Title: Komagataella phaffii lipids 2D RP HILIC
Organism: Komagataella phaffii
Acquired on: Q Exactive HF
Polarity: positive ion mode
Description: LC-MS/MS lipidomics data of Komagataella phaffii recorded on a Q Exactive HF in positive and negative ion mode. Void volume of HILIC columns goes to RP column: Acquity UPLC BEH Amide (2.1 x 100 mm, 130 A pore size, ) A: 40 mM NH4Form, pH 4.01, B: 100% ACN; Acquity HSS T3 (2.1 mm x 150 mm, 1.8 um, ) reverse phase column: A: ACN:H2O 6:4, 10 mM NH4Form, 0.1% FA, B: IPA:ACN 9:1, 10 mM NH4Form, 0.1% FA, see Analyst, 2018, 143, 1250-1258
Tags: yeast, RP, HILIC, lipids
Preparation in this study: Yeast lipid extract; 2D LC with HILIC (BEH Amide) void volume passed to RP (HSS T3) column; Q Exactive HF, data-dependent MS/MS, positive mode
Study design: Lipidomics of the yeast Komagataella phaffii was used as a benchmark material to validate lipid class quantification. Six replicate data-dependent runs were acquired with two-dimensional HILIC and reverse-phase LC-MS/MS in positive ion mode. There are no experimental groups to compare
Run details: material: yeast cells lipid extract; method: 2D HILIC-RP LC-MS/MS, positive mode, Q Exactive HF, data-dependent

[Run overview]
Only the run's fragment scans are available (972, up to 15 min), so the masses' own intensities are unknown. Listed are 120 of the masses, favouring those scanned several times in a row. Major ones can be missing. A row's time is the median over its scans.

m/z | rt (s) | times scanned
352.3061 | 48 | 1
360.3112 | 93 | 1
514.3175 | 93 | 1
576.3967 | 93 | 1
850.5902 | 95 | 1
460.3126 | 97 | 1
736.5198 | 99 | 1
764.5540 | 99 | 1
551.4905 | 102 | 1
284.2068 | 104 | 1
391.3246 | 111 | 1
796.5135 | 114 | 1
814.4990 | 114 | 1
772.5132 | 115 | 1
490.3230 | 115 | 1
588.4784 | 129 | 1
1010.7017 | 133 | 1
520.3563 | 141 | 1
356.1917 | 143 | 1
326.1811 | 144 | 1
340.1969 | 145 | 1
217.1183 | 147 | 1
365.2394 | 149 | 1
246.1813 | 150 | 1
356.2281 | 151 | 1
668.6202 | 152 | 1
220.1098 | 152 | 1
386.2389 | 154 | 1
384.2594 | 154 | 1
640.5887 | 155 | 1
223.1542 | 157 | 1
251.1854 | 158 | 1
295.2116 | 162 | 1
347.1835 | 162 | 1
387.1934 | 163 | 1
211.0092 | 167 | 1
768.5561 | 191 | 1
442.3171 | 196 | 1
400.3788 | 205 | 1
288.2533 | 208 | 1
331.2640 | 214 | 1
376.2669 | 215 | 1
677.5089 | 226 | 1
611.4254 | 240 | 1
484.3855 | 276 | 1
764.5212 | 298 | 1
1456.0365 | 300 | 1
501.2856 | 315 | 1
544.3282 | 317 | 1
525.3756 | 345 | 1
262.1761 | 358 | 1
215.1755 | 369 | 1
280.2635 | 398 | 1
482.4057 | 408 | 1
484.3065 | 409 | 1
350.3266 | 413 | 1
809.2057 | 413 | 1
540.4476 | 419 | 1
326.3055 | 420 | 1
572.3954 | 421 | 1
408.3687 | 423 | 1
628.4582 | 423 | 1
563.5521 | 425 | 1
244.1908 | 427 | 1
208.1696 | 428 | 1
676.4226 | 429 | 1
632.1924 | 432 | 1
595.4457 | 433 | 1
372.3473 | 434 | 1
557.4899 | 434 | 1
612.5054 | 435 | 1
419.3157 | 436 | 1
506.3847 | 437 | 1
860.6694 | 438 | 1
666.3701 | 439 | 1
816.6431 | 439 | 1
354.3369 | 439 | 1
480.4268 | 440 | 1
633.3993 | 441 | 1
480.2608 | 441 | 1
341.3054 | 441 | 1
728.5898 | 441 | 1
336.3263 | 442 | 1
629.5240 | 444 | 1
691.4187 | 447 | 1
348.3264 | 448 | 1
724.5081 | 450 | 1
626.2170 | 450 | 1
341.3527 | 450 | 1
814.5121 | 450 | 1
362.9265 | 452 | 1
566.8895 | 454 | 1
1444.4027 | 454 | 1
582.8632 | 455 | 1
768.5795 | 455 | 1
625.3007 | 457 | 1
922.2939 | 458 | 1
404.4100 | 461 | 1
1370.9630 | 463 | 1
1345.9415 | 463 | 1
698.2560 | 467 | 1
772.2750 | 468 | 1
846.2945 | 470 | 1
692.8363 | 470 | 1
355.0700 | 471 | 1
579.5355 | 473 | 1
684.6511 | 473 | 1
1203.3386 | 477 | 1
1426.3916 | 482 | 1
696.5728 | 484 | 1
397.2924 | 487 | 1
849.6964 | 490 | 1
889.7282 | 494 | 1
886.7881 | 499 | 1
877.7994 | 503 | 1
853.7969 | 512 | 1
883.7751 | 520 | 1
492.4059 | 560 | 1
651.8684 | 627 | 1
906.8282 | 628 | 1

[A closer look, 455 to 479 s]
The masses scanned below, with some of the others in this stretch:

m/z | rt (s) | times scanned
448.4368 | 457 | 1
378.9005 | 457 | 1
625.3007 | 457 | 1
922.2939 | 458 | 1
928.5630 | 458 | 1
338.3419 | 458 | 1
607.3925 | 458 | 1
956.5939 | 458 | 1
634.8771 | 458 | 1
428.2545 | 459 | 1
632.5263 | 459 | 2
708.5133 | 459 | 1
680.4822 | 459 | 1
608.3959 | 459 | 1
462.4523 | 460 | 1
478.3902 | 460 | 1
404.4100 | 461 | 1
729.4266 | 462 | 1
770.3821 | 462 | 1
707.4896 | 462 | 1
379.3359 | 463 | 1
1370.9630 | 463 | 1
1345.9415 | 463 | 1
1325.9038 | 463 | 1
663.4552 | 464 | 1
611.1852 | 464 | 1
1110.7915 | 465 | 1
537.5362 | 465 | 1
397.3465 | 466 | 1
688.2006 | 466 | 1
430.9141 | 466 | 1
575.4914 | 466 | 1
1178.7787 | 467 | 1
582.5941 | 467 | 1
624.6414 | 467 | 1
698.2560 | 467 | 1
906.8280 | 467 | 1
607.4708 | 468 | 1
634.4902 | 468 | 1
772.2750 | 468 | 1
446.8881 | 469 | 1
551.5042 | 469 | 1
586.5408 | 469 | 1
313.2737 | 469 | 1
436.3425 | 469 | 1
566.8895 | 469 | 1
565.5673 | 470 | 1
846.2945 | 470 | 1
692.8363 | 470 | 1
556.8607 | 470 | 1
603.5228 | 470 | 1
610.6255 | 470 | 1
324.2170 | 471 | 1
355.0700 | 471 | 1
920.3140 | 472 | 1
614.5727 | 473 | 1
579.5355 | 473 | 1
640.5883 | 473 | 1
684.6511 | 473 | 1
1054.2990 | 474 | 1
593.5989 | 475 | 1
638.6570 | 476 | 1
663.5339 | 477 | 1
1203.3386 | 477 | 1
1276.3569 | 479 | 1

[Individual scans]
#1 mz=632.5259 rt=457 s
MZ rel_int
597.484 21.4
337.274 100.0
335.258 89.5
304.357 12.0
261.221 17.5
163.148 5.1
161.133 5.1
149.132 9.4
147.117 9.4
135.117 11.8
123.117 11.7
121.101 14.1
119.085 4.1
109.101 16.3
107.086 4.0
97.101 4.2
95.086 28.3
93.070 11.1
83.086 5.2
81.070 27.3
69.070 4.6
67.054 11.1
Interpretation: diacylglycerol; DG 18:2_18:3; C39H66O5; [M+NH4]+.
Peak assignments:
- m/z 67.054 C5H7+
- m/z 69.070 C5H9+
- m/z 81.070 C6H9+
- m/z 83.086 C6H11+
- m/z 93.070 C7H9+
- m/z 95.086 C7H11+
- m/z 97.101 C7H13+
- m/z 107.086 C8H11+
- m/z 109.101 C8H13+
- m/z 119.085 C9H11+
- m/z 121.101 C9H13+
- m/z 123.117 C9H15+
- m/z 135.117 C10H15+
- m/z 147.117 C11H15+
- m/z 149.132 C11H17+
- m/z 161.133 C12H17+
- m/z 163.148 C12H19+
- m/z 261.221 C18H29O+
- m/z 335.258 C21H35O3+
- m/z 337.274 C21H37O3+

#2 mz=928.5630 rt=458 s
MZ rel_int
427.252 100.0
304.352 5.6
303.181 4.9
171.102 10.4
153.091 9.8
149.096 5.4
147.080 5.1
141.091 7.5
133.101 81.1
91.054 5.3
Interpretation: Small ions: 171.102 C9H15O3+, 133.101 C10H13+, 91.054 C7H7+. Formula: undetermined. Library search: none.

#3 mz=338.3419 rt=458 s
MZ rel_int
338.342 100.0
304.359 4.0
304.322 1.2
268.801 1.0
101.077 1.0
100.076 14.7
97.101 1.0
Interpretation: Ion formula probably C22H44NO+.
Peak assignments:
- m/z 97.101 C7H13+
- m/z 100.076 C5H10NO+
- m/z 338.342 C22H44NO+ precursor
Possible structures for C22H43NO [M+H]+ (probability):
- 0.17 4-[(Z)-octadec-9-enyl]morpholine, CCCCCCCCC=CCCCCCCCCN1CCOCC1
- 0.83 something else

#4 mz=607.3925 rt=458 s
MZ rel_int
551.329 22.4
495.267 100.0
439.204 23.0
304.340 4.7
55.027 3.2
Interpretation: Likely formula C38H55O4P ([M+H]+, ion C38H56O4P+). Likely class: Organic phosphoric acids and derivatives.
Peak assignments:
- m/z 439.204 C26H32O4P+
- m/z 495.267 C30H40O4P+
- m/z 551.329 C34H48O4P+
Possible structures for C38H55O4P [M+H]+ (probability):
- 0.16 CC(C)(C)c1ccc(OP(=O)(Oc2ccc(C(C)(C)C)cc2C(C)(C)C)Oc2ccc(C(C)(C)C)cc2C(C)(C)C)cc1 (in silico)
- 0.04 (2-tert-butylphenyl) bis(2,4-ditert-butylphenyl) phosphate, CC(C)(C)c1ccc(OP(=O)(Oc2ccccc2C(C)(C)C)Oc2ccc(C(C)(C)C)cc2C(C)(C)C)c(C(C)(C)C)c1
- 0.80 something else

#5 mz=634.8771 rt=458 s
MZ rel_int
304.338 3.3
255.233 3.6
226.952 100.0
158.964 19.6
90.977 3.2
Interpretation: Likely salt cluster ion.

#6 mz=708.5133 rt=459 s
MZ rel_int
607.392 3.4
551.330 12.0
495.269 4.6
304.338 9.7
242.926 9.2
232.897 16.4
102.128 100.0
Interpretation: Small ions: 102.128 C6H16N+. Tentative formulas, best first: C51H66NO+, score 0.11. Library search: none.

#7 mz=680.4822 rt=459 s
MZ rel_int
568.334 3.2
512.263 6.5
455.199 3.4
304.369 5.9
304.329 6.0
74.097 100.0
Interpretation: Ion formula probably C42H67NO4P+. This scan alone may not settle the call.

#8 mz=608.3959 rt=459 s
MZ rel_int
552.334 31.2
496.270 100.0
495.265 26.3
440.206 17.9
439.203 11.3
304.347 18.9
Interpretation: Ion formula probably C38H56O4P+. The selected precursor is its M+1 isotope peak.

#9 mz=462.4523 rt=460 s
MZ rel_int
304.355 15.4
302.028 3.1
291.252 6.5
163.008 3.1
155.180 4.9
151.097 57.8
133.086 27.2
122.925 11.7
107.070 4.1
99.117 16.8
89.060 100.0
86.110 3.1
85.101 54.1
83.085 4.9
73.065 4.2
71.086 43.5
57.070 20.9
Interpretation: Likely formula C27H56O4 ([M+NH4]+, ion C27H60NO4+). Likely class: Organooxygen compounds.
Peak assignments:
- m/z 57.070 C4H9+
- m/z 71.086 C5H11+
- m/z 73.065 C4H9O+
- m/z 83.085 C6H11+
- m/z 85.101 C6H13+
- m/z 99.117 C7H15+
- m/z 107.070 C4H11O3+
- m/z 151.097 C6H15O4+
- m/z 155.180 C11H23+
- m/z 291.252 C16H35O4+

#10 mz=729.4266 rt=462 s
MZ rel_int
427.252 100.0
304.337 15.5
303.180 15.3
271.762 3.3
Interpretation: Tentative formulas, best first: C34H65O16+, score 0.11. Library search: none.

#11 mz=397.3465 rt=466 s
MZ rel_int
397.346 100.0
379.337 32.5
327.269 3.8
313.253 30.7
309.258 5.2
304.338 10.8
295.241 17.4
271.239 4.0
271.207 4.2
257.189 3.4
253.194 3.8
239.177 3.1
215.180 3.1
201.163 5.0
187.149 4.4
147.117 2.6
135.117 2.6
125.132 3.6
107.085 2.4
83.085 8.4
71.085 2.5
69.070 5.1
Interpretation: Composition C28H45O+; not identified further.
Peak assignments:
- m/z 69.070 C5H9+
- m/z 71.085 C5H11+
- m/z 83.085 C6H11+
- m/z 107.085 C8H11+
- m/z 125.132 C9H17+
- m/z 135.117 C10H15+
- m/z 147.117 C11H15+
- m/z 187.149 C14H19+
- m/z 201.163 C15H21+
- m/z 215.180 C16H23+
- m/z 253.194 C19H25+
- m/z 257.189 C18H25O+
- m/z 271.207 C19H27O+
- m/z 295.241 C22H31+
- m/z 309.258 C23H33+
- m/z 313.253 C22H33O+
- m/z 327.269 C23H35O+
- m/z 379.337 C28H43+
- m/z 397.346 C28H45O+ precursor

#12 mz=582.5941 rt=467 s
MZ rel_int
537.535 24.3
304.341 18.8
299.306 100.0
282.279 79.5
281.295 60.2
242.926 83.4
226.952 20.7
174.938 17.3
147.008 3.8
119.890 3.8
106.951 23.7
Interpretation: Tentatively N-[2-(hexadecanoylamino)ethyl]octadecanamide, CCCCCCCCCCCCCCCCCC(=O)NCCNC(=O)CCCCCCCCCCCCCCC or a related isomer (C36H72N2O2, [M+NH4]+).
Peak assignments:
- m/z 281.295 C18H37N2+
- m/z 282.279 C18H36NO+
- m/z 299.306 C18H39N2O+
- m/z 537.535 C34H69N2O2+

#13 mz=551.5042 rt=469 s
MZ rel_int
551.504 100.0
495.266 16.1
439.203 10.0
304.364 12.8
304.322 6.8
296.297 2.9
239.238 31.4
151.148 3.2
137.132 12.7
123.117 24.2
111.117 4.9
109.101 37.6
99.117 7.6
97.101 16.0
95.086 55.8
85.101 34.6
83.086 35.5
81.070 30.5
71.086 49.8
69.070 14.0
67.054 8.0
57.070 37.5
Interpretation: Composition C35H67O4+; not identified further.
Peak assignments:
- m/z 57.070 C4H9+
- m/z 67.054 C5H7+
- m/z 69.070 C5H9+
- m/z 71.086 C5H11+
- m/z 81.070 C6H9+
- m/z 83.086 C6H11+
- m/z 85.101 C6H13+
- m/z 95.086 C7H11+
- m/z 97.101 C7H13+
- m/z 99.117 C7H15+
- m/z 109.101 C8H13+
- m/z 111.117 C8H15+
- m/z 123.117 C9H15+
- m/z 137.132 C10H17+
- m/z 151.148 C11H19+
- m/z 239.238 C16H31O+
- m/z 551.504 C35H67O4+ precursor

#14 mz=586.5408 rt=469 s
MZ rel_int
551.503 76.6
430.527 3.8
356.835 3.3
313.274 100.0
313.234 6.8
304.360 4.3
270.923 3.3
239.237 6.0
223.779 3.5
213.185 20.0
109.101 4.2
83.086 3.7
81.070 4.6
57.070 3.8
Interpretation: Lipid: DG 16:0_16:0 (C35H68O5, [M+NH4]+).
Peak assignments:
- m/z 81.070 C6H9+
- m/z 109.101 C8H13+
- m/z 213.185 C13H25O2+
- m/z 239.237 C16H31O+
- m/z 313.274 C19H37O3+
- m/z 551.503 C35H67O4+

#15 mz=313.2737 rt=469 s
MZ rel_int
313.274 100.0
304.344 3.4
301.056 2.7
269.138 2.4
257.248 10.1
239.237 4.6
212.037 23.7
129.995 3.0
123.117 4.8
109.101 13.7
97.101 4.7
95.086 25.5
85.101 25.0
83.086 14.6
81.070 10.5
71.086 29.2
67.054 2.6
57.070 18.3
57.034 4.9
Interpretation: Composition C19H37O3+; not identified further. Likely class: Glycerolipids. Possibly formed in the source.
Peak assignments:
- m/z 57.034 C3H5O+
- m/z 57.070 C4H9+
- m/z 67.054 C5H7+
- m/z 71.086 C5H11+
- m/z 81.070 C6H9+
- m/z 83.086 C6H11+
- m/z 85.101 C6H13+
- m/z 95.086 C7H11+
- m/z 97.101 C7H13+
- m/z 109.101 C8H13+
- m/z 123.117 C9H15+
- m/z 239.237 C16H31O+
- m/z 257.248 C16H33O2+
- m/z 313.274 C19H37O3+ precursor

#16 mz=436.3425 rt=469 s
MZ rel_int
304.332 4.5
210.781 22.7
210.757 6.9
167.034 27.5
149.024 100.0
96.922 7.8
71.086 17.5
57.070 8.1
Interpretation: Likely formula C26H42O4 ([M+NH4]+, ion C26H46NO4+).
Peak assignments:
- m/z 57.070 C4H9+
- m/z 71.086 C5H11+
- m/z 149.024 C8H5O3+
- m/z 167.034 C8H7O4+
Possible structures for C26H42O4 [M+NH4]+ (probability):
- 0.11 Dinonyl phthalate, CCCCCCCCCOC(=O)c1ccccc1C(=O)OCCCCCCCCC
- 0.05 Octyl decyl phthalate, CCCCCCCCCCOC(=O)c1ccccc1C(=O)OCCCCCCCC
- 0.04 1-O-heptyl 2-O-undecyl benzene-1,2-dicarboxylate, CCCCCCCCCCCOC(=O)c1ccccc1C(=O)OCCCCCCC
- 0.03 bis(2-ethylheptyl) benzene-1,2-dicarboxylate, CCCCCC(CC)COC(=O)c1ccccc1C(=O)OCC(CC)CCCCC
- 0.77 something else

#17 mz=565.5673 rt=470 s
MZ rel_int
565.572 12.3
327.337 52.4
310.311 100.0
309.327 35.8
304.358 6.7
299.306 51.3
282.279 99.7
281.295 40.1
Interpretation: Elutes with scan 12, and together they fit one molecule, C36H72N2O2, as [M+NH4]+ there and [M+H]+ here. So this ion is probably C36H73N2O2+.
Peak assignments:
- m/z 281.295 C18H37N2+
- m/z 282.279 C18H36NO+
- m/z 299.306 C18H39N2O+
- m/z 309.327 C20H41N2+
- m/z 310.311 C20H40NO+
- m/z 327.337 C20H43N2O+
- m/z 565.572 C36H73N2O2+ precursor

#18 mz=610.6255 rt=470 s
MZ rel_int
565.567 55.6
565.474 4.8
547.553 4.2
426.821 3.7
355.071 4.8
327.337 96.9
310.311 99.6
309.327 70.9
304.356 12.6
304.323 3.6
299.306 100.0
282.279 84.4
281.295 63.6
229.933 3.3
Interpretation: Composition C38H80N3O2+; not identified further. Another ion of the same compound would help confirm this.
Peak assignments:
- m/z 281.295 C18H37N2+
- m/z 282.279 C18H36NO+
- m/z 299.306 C18H39N2O+
- m/z 309.327 C20H41N2+
- m/z 310.311 C20H40NO+
- m/z 327.337 C20H43N2O+
- m/z 565.567 C36H73N2O2+

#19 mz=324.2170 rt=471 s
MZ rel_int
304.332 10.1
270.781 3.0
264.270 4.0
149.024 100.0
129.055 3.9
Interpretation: Composition C18H30NO4+; not identified further.
Peak assignments:
- m/z 149.024 C8H5O3+
Possible structures for C18H26O4 [M+NH4]+ (probability):
- 0.11 Dipentyl phthalate, CCCCCOC(=O)c1ccccc1C(=O)OCCCCC
- 0.89 something else

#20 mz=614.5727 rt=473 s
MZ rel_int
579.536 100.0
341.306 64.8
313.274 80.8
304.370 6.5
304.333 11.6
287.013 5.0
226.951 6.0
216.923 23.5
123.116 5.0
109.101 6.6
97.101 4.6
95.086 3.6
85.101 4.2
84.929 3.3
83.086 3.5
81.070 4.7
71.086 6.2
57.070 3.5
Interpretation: diacylglycerol; DG 16:0_18:0; C37H72O5; [M+NH4]+.
Peak assignments:
- m/z 71.086 C5H11+
- m/z 81.070 C6H9+
- m/z 85.101 C6H13+
- m/z 97.101 C7H13+
- m/z 109.101 C8H13+
- m/z 123.116 C9H15+
- m/z 313.274 C19H37O3+
- m/z 341.306 C21H41O3+
- m/z 579.536 C37H71O4+

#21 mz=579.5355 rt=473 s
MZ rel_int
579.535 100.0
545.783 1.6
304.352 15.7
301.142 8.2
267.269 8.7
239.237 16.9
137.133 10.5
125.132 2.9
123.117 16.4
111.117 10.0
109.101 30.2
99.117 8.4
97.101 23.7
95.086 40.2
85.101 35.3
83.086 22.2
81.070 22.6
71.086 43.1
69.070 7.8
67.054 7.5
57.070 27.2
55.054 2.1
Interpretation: Elutes with scan 20, and together they fit one molecule, C37H72O5, as [M+NH4]+ there and [M+H-H2O]+ here. The ion is then C37H71O4+.
Peak assignments:
- m/z 55.054 C4H7+
- m/z 57.070 C4H9+
- m/z 67.054 C5H7+
- m/z 69.070 C5H9+
- m/z 71.086 C5H11+
- m/z 81.070 C6H9+
- m/z 83.086 C6H11+
- m/z 85.101 C6H13+
- m/z 95.086 C7H11+
- m/z 97.101 C7H13+
- m/z 99.117 C7H15+
- m/z 109.101 C8H13+
- m/z 111.117 C8H15+
- m/z 123.117 C9H15+
- m/z 125.132 C9H17+
- m/z 137.133 C10H17+
- m/z 239.237 C16H31O+
- m/z 267.269 C18H35O+
- m/z 579.535 C37H71O4+ precursor

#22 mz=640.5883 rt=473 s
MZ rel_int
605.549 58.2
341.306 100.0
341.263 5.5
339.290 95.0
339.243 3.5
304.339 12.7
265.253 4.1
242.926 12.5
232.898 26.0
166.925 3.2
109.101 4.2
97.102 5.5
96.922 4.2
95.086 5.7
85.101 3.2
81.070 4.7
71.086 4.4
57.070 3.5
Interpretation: Fragments are those of a diacylglycerol. Mass fits DG 18:0_18:1, C39H74O5, as [M+NH4]+.
Peak assignments:
- m/z 71.086 C5H11+
- m/z 81.070 C6H9+
- m/z 95.086 C7H11+
- m/z 97.102 C7H13+
- m/z 109.101 C8H13+
- m/z 265.253 C18H33O+
- m/z 339.290 C21H39O3+
- m/z 341.306 C21H41O3+
- m/z 605.549 C39H73O4+

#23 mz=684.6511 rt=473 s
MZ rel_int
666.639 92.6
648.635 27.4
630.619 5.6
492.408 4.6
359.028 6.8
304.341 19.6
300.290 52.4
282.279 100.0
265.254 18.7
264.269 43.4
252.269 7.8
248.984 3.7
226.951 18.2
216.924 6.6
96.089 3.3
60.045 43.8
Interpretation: Likely formula C42H85NO5 ([M+H]+, ion C42H86NO5+).
Peak assignments:
- m/z 60.045 C2H6NO+
- m/z 252.269 C17H34N+
- m/z 264.269 C18H34N+
- m/z 265.254 C18H33O+
- m/z 282.279 C18H36NO+
- m/z 300.290 C18H38NO2+
- m/z 630.619 C42H80NO2+
- m/z 666.639 C42H84NO4+

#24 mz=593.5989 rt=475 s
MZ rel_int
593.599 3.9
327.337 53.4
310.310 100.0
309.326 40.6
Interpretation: Composition C38H77N2O2+; not identified further. Likely class: Fatty Acyls.
Peak assignments:
- m/z 309.326 C20H41N2+
- m/z 310.310 C20H40NO+
- m/z 327.337 C20H43N2O+
- m/z 593.599 C38H77N2O2+ precursor

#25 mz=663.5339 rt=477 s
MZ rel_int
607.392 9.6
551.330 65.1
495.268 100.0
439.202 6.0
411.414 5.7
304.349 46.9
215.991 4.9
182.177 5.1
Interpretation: Ion formula probably C39H76KO5+. Another ion of the same compound would help confirm this. Some main peaks are unassigned, so the spectrum may be mixed.

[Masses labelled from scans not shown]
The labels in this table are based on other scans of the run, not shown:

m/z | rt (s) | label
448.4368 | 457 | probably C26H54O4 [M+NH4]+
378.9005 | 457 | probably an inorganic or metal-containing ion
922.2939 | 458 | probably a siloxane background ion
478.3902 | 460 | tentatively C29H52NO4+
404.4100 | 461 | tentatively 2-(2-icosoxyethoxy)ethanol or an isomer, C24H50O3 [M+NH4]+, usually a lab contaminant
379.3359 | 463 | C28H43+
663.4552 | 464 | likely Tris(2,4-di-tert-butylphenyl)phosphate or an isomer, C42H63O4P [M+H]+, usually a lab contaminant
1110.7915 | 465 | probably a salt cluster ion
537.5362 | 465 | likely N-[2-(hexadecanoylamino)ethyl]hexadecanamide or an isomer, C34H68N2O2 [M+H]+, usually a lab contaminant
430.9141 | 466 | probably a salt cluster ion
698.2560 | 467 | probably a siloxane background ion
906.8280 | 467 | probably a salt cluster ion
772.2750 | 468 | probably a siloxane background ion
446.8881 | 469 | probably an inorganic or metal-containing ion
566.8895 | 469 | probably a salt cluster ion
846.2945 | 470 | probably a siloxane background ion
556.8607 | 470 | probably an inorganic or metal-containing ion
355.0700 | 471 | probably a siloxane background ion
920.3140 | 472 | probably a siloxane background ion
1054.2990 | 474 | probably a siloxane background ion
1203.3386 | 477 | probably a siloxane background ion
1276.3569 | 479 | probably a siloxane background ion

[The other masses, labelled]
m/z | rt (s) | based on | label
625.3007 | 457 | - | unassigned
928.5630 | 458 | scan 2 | unassigned
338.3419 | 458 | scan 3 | tentatively C22H44NO+
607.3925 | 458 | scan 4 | probably C38H55O4P [M+H]+
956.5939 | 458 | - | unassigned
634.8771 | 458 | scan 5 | probably a salt cluster ion
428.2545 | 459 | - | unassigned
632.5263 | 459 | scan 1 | DG 18:2_18:3, C39H66O5 [M+NH4]+
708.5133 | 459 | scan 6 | unassigned
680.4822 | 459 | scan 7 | tentatively C42H67NO4P+
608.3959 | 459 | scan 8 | perhaps an isotope peak of C38H56O4P+
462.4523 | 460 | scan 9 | probably C27H56O4 [M+NH4]+
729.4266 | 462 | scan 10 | unassigned
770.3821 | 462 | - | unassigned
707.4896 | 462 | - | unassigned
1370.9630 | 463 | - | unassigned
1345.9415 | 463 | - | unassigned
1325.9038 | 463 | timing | probably [2M+H]+ of the molecule that gives 663.4552 (likely Tris(2,4-di-tert-butylphenyl)phosphate or an isomer), usually a lab contaminant
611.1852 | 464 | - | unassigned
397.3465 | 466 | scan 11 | C28H45O+
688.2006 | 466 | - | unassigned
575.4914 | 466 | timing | probably [M+K]+ of the molecule that gives 537.5362 (likely N-[2-(hexadecanoylamino)ethyl]hexadecanamide or an isomer), usually a lab contaminant
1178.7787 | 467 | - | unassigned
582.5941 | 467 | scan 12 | tentatively N-[2-(hexadecanoylamino)ethyl]octadecanamide or an isomer, C36H72N2O2 [M+NH4]+, usually a lab contaminant
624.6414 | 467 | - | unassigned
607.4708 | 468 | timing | probably [M+K]+ of the molecule that gives 586.5408 (DG 16:0_16:0)
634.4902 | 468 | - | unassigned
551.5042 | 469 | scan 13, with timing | probably [M+H-H2O]+ of the molecule that gives 586.5408 (DG 16:0_16:0)
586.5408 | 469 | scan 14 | DG 16:0_16:0, C35H68O5 [M+NH4]+
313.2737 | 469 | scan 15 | C19H37O3+
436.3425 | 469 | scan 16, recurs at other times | probably C26H42O4 [M+NH4]+ (perhaps background, or a peak's tail)
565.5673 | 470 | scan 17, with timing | probably [M+H]+ of the molecule that gives 582.5941 (tentatively N-[2-(hexadecanoylamino)ethyl]octadecanamide or an isomer), usually a lab contaminant
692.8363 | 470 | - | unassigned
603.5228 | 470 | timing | probably [M+K]+ of the molecule that gives 582.5941 (tentatively N-[2-(hexadecanoylamino)ethyl]octadecanamide or an isomer), usually a lab contaminant
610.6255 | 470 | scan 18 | probably C38H80N3O2+
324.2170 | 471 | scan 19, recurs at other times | C18H30NO4+ (perhaps background, or a peak's tail)
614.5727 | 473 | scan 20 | DG 16:0_18:0, C37H72O5 [M+NH4]+
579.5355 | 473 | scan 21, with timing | probably [M+H-H2O]+ of the molecule that gives 614.5727 (DG 16:0_18:0)
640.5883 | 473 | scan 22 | DG 18:0_18:1, C39H74O5 [M+NH4]+
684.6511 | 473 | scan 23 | probably C42H85NO5 [M+H]+
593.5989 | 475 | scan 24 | C38H77N2O2+
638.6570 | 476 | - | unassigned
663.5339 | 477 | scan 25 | tentatively C39H76KO5+ (the spectrum may be mixed)

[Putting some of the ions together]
- At 464 s, 2 masses probably come from one molecule, likely Tris(2,4-di-tert-butylphenyl)phosphate or an isomer (C42H63O4P), usually a lab contaminant: 663.4552 [M+H]+ and 1325.9038 [2M+H]+.
- At 465 s, 2 masses probably come from one molecule, likely N-[2-(hexadecanoylamino)ethyl]hexadecanamide or an isomer (C34H68N2O2), usually a lab contaminant: 537.5362 [M+H]+ and 575.4914 [M+K]+.
- At 467 s, 3 masses probably come from one molecule, tentatively N-[2-(hexadecanoylamino)ethyl]octadecanamide or an isomer (C36H72N2O2), usually a lab contaminant: 582.5941 [M+NH4]+, 565.5673 [M+H]+ and 603.5228 [M+K]+.
- At 469 s, 3 masses probably come from one molecule, DG 16:0_16:0 (C35H68O5): 586.5408 [M+NH4]+, 607.4708 [M+K]+ and 551.5042 [M+H-H2O]+.
- At 473 s, 2 masses probably come from one molecule, DG 16:0_18:0 (C37H72O5): 614.5727 [M+NH4]+ and 579.5355 [M+H-H2O]+.